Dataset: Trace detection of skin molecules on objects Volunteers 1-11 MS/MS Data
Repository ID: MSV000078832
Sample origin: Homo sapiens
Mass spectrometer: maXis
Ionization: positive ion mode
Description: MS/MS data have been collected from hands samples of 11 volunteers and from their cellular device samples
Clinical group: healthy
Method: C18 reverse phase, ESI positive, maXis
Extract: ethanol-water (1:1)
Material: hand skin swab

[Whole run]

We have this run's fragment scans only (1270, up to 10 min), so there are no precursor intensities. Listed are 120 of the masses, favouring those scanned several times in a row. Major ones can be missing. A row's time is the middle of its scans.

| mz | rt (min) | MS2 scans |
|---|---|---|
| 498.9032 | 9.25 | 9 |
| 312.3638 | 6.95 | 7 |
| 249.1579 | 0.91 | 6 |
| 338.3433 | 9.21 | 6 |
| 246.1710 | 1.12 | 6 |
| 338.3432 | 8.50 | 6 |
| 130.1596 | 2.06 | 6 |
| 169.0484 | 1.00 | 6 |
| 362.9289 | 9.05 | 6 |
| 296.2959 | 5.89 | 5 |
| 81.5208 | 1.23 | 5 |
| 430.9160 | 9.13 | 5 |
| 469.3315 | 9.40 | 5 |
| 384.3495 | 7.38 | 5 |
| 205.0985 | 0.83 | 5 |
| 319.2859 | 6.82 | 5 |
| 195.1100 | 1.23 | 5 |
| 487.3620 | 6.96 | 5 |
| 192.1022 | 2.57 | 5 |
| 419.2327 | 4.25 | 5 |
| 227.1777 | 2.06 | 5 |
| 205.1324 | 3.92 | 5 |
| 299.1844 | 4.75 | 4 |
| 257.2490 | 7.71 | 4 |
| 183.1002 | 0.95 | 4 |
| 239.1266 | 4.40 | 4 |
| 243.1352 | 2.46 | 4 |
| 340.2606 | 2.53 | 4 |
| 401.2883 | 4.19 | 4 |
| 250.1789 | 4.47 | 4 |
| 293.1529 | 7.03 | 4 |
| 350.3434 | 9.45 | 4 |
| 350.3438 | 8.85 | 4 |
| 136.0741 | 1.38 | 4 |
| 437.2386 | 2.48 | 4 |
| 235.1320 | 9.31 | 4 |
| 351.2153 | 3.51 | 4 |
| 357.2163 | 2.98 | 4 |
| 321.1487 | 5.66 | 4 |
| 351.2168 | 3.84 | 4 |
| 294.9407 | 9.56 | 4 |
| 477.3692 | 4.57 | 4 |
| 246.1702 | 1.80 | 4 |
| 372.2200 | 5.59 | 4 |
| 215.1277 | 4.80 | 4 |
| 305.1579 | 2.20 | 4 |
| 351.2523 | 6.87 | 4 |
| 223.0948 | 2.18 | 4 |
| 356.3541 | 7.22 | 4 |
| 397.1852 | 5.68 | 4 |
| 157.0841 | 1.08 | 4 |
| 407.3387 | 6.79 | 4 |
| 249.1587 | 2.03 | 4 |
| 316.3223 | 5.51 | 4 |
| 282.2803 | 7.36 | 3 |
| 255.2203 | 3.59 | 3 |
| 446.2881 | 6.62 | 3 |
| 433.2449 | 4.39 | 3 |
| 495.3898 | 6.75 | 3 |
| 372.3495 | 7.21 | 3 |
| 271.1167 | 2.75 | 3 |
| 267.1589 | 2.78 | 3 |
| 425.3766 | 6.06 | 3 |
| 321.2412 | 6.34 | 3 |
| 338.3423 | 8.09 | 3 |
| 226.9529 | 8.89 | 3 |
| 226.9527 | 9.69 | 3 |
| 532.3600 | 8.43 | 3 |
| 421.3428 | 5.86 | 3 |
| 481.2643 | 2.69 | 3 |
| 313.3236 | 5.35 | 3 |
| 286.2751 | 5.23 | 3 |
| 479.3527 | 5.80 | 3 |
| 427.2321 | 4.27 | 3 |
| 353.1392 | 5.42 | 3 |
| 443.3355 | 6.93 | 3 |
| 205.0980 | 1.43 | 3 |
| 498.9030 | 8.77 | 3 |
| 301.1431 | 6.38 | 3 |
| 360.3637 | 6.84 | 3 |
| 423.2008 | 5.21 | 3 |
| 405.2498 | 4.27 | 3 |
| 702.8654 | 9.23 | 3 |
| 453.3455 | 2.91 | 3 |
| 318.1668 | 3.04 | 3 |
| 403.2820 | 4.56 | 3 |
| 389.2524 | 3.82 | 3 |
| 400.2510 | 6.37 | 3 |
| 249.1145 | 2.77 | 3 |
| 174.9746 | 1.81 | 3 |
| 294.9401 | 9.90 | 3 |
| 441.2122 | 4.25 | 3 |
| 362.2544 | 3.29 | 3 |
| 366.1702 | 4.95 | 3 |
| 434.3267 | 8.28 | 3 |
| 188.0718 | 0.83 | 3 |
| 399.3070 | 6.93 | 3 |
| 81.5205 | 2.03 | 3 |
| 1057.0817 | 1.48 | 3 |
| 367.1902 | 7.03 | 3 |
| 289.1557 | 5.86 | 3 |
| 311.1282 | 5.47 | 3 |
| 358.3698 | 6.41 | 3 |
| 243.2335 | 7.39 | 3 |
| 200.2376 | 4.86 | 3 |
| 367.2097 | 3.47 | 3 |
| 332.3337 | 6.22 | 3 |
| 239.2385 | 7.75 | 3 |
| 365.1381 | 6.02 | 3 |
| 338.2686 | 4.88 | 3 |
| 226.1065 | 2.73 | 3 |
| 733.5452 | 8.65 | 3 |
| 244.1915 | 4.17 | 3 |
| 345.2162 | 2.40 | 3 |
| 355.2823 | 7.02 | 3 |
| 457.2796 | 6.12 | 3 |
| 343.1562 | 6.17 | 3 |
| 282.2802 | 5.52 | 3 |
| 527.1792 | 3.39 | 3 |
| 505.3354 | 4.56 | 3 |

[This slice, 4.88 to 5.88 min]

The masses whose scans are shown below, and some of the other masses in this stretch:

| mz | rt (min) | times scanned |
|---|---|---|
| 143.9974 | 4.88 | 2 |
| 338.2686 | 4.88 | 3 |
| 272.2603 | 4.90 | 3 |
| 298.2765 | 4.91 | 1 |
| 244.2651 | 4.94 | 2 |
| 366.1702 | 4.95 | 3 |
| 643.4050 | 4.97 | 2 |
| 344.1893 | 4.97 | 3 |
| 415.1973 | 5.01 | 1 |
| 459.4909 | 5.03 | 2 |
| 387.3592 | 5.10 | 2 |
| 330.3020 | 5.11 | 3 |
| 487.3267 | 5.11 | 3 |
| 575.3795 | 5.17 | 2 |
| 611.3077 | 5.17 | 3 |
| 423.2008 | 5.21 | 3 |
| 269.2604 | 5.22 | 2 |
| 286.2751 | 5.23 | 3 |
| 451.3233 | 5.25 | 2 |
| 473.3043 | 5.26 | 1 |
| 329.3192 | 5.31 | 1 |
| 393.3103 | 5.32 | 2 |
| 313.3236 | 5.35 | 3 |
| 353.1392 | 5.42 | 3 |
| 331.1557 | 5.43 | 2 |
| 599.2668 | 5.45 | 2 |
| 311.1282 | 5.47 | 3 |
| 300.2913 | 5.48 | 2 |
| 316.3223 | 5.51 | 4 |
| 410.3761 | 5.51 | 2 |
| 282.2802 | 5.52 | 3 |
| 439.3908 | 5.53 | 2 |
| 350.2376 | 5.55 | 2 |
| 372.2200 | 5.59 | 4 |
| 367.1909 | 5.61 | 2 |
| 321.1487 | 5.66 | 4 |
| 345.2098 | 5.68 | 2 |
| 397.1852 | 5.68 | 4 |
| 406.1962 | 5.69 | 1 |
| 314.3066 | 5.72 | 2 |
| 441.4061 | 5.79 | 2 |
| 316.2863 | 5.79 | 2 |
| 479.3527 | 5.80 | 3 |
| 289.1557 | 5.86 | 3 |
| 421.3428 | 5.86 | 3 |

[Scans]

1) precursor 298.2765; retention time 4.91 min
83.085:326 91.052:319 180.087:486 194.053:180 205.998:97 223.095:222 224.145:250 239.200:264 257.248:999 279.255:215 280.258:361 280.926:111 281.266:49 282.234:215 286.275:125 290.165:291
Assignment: Precursor loses C3H9N to 239.200. Fragment formulas: 257.248 C16H33O2+, 239.200 C15H27O2+, 83.085 C6H11+. The ion is C18H36NO2+.

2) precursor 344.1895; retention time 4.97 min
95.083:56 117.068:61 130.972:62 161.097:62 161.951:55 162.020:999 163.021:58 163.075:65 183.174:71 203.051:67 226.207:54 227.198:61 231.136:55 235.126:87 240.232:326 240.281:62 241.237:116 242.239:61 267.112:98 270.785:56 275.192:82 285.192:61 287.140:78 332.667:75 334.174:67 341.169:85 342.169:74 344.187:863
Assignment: Assigned ions: 240.232 C15H30NO+, 183.174 C12H23O+, 163.075 C10H11O2+, 161.097 C11H13O+. Best ion formula, uncertain: C15H31NNaO4S+.
Structure candidates for C15H31NO4S [M+Na]+, most likely first: 2-[dodecanoyl(methyl)amino]ethanesulfonic acid, CCCCCCCCCCCC(=O)N(C)CCS(=O)(=O)O (0.12); Tau-C13:0, CCCCCCCCCCCCC(=O)NCCS(=O)(=O)O (in silico) (0.08); none of these (0.80)

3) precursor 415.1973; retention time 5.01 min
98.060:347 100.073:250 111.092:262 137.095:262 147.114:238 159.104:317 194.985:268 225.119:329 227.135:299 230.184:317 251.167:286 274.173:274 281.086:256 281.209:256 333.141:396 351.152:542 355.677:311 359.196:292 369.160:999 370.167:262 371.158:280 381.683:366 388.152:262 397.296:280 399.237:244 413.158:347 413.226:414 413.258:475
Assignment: Precursor loses C2H8NO4P to 274.173. By mass alone: 111.092 C6H11N2+.

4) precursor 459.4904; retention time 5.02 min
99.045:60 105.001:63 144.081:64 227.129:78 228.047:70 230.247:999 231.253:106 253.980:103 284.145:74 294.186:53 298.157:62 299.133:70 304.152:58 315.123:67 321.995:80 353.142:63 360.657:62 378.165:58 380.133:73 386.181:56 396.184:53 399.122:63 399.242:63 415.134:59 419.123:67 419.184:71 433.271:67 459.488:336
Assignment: Best ion formula, uncertain: C28H63N2O2+. This scan alone may not settle the call.

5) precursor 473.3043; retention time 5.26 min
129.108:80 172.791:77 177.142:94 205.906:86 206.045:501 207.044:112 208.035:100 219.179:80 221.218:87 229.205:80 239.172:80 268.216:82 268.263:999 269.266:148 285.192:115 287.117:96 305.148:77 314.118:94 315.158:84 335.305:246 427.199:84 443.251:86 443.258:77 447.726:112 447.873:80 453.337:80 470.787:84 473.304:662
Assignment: Tentatively CCCCCCCCCCCCCC(=O)NCCC[N+](C)(C)CC(O)CS(=O)(=O)[O-] or a related isomer (C22H46N2O5S, [M+Na]+). Another ion of the same compound would help confirm this.

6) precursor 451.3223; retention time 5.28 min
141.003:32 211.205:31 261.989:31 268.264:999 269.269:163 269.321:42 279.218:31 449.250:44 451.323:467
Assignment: Comes out with scan 5, and the two masses fit one molecule, C22H46N2O5S, as [M+Na]+ there and [M+H]+ here. Fragments: 269.321 C19H41+, 268.264 C17H34NO+. Tentatively CCCCCCCCCCCCCC(=O)NCCC[N+](C)(C)CC(O)CS(=O)(=O)[O-] or a related isomer (C22H46N2O5S, [M+H]+).

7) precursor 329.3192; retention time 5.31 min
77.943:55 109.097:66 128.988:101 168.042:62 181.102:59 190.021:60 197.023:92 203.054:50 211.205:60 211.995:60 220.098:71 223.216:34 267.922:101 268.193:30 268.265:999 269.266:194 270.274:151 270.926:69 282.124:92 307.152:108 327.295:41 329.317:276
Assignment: Peaks explained: 268.265 C17H34NO+, 211.205 C14H27O+. The ion is C19H41N2O2+.
Structure candidates for C19H40N2O2 [M+H]+, most likely first: N,N-dimethyl-3-(tetradecanoylamino)propan-1-amine oxide, CCCCCCCCCCCCCC(=O)NCCC[N+](C)(C)[O-] (0.14); 6-(2-hydroxyethylamino)-N-undecylhexanamide, CCCCCCCCCCCNC(=O)CCCCCNCCO (0.04); none of these (0.82)

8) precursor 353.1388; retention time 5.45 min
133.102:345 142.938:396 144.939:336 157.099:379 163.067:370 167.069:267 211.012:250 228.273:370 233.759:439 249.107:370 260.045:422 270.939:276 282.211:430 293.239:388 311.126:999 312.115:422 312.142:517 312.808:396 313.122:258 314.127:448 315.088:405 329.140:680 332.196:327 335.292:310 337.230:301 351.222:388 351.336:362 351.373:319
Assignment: Precursor loses C2H2O to 311.126. By mass alone: 133.102 C10H13+.

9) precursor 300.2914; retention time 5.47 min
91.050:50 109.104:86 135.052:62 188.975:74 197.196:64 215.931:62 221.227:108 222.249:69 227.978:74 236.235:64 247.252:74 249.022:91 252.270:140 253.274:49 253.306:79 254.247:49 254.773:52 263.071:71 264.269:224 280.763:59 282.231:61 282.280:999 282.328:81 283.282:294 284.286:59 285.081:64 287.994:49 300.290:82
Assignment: Peaks explained: 282.280 C18H36NO+, 264.269 C18H34N+, 252.270 C17H34N+. The ion is C18H38NO2+.

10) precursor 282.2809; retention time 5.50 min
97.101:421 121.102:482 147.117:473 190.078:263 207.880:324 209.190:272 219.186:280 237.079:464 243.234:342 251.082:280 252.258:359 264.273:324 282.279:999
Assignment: Best ion formula, uncertain: C18H36NO+.

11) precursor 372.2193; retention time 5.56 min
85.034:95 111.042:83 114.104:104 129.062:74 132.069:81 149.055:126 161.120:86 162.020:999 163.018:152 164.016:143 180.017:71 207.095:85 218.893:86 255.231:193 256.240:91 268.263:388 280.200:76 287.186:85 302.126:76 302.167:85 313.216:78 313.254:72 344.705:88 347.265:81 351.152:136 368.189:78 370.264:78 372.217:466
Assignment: Best ion formula, uncertain: C20H31NNaO4+. Another ion of the same compound would help confirm this.

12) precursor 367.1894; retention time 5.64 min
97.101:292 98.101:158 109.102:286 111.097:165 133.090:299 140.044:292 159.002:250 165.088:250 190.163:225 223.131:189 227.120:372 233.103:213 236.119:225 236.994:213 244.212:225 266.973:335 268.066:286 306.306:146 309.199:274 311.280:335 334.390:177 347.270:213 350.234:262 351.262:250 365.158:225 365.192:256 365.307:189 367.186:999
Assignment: By mass alone: 140.044 C5H6N3O2+, 109.102 C8H13+, 97.101 C7H13+.

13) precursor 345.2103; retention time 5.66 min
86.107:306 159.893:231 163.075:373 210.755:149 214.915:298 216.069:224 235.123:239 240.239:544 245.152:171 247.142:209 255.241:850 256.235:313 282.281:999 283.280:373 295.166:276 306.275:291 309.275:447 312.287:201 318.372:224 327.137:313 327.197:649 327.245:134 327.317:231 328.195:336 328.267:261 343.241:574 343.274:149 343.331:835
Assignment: Precursor loses H2O to 327.197. Best ion formula, uncertain: C21H29O4+. This scan alone may not settle the call. Some main peaks are unassigned, so the spectrum may be mixed.

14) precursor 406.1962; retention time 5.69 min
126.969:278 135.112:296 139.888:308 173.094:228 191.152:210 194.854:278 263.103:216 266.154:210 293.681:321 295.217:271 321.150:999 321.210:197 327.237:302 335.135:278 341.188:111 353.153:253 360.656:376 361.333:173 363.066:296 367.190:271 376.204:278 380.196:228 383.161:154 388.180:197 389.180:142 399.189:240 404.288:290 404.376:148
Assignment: Assigned ions: 388.180 C24H23FN3O+, 135.112 C5H15N2O2+. Best ion formula, uncertain: C24H25FN3O2+. Some main peaks are unassigned, so the spectrum may be mixed.

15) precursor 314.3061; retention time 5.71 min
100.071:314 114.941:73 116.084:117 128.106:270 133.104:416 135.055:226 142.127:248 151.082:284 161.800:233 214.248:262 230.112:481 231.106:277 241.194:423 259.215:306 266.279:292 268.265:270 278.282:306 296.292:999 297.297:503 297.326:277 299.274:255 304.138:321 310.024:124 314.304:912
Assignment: Precursor loses H2O to 296.292, 2 H2O to 278.282. Best ion formula, uncertain: C19H40NO2+. This scan alone may not settle the call. Some main peaks are unassigned, so the spectrum may be mixed.

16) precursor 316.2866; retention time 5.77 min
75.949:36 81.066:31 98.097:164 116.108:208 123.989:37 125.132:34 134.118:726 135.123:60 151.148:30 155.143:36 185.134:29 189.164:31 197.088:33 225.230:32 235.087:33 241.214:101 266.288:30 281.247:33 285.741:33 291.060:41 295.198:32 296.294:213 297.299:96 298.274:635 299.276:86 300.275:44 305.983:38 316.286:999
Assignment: Precursor loses H2O to 298.274. Ion C18H38NO3+, likely [M+H]+ of C18H37NO3; structure open. This scan alone may not settle the call.
Structure candidates for C18H37NO3 [M+H]+, most likely first: N,N-bis(2-hydroxypropyl)dodecanamide, CCCCCCCCCCCC(=O)N(CC(C)O)CC(C)O (0.09); N,N-bis(3-hydroxypropyl)dodecanamide, CCCCCCCCCCCC(=O)N(CCCO)CCCO (0.04); none of these (0.87)

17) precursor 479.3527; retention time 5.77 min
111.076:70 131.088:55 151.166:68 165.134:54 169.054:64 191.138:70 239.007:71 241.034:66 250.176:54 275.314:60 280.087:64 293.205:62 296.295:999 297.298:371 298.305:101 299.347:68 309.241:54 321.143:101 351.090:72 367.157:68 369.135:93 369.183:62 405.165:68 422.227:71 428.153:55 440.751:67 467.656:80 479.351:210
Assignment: Tentatively CCCCCCCCCCCCCCCC(=O)NCCC[N+](C)(C)CC(O)CS(=O)(=O)[O-] or a related isomer (C24H50N2O5S, [M+H]+). This scan alone may not settle the call.

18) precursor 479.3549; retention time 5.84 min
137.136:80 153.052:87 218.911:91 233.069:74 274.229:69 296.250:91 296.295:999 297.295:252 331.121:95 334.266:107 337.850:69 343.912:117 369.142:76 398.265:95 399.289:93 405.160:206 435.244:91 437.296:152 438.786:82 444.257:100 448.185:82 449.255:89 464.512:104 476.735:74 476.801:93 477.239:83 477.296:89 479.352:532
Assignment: Tentatively CCCCCCCCCCCCCCCC(=O)NCCC[N+](C)(C)CC(O)CS(=O)(=O)[O-] or a related isomer (C24H50N2O5S, [M+H]+). This scan alone may not settle the call.

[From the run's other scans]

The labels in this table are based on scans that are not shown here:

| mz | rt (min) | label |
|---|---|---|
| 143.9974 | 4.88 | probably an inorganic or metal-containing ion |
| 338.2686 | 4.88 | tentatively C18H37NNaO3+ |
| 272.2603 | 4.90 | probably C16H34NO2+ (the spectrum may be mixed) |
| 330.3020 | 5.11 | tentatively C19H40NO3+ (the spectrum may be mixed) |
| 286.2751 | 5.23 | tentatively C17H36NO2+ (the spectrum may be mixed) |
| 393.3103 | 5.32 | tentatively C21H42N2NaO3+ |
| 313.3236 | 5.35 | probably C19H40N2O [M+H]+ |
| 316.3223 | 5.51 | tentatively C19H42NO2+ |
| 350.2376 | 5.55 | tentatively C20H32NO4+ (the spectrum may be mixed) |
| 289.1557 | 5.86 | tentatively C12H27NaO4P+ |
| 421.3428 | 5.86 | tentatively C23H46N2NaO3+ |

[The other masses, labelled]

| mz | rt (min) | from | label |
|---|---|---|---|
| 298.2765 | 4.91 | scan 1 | probably C18H36NO2+ |
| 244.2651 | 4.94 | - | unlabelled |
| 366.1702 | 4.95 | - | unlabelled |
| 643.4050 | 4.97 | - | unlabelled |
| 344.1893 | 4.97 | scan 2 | tentatively C15H31NNaO4S+ |
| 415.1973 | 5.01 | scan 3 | unlabelled |
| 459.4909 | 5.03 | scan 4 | tentatively C28H63N2O2+ |
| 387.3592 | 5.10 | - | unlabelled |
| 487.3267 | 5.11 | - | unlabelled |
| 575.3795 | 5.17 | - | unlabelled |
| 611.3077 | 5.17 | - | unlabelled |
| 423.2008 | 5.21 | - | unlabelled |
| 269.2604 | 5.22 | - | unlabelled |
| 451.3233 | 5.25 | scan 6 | tentatively CCCCCCCCCCCCCC(=O)NCCC[N+](C)(C)CC(O)CS(=O)(=O)[O-] or an isomer, C22H46N2O5S [M+H]+, usually a lab contaminant |
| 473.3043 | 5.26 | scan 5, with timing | probably [M+Na]+ of the molecule that gives 451.3233 (C22H46N2O5S), usually a lab contaminant |
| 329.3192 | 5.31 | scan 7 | C19H41N2O2+ |
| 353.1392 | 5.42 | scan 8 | unlabelled |
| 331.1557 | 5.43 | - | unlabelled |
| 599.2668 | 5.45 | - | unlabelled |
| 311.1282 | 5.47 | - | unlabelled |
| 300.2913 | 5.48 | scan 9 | C18H38NO2+ |
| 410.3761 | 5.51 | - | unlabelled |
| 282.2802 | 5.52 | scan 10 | tentatively C18H36NO+ |
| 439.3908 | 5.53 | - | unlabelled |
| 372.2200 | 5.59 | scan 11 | tentatively C20H31NNaO4+ |
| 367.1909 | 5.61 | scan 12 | unlabelled |
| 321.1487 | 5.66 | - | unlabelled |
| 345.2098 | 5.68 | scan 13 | tentatively C21H29O4+ (the spectrum may be mixed) |
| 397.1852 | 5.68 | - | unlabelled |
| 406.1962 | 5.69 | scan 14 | tentatively C24H25FN3O2+ (the spectrum may be mixed) |
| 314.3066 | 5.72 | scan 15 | tentatively C19H40NO2+ (the spectrum may be mixed) |
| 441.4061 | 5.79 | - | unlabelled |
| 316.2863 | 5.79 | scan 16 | probably C18H37NO3 [M+H]+ |
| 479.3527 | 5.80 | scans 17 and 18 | tentatively CCCCCCCCCCCCCCCC(=O)NCCC[N+](C)(C)CC(O)CS(=O)(=O)[O-] or an isomer, C24H50N2O5S [M+H]+, usually a lab contaminant |

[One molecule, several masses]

- At 5.25 min, 2 masses probably come from one molecule, tentatively CCCCCCCCCCCCCC(=O)NCCC[N+](C)(C)CC(O)CS(=O)(=O)[O-] or an isomer (C22H46N2O5S), usually a lab contaminant: 451.3233 [M+H]+ and 473.3043 [M+Na]+.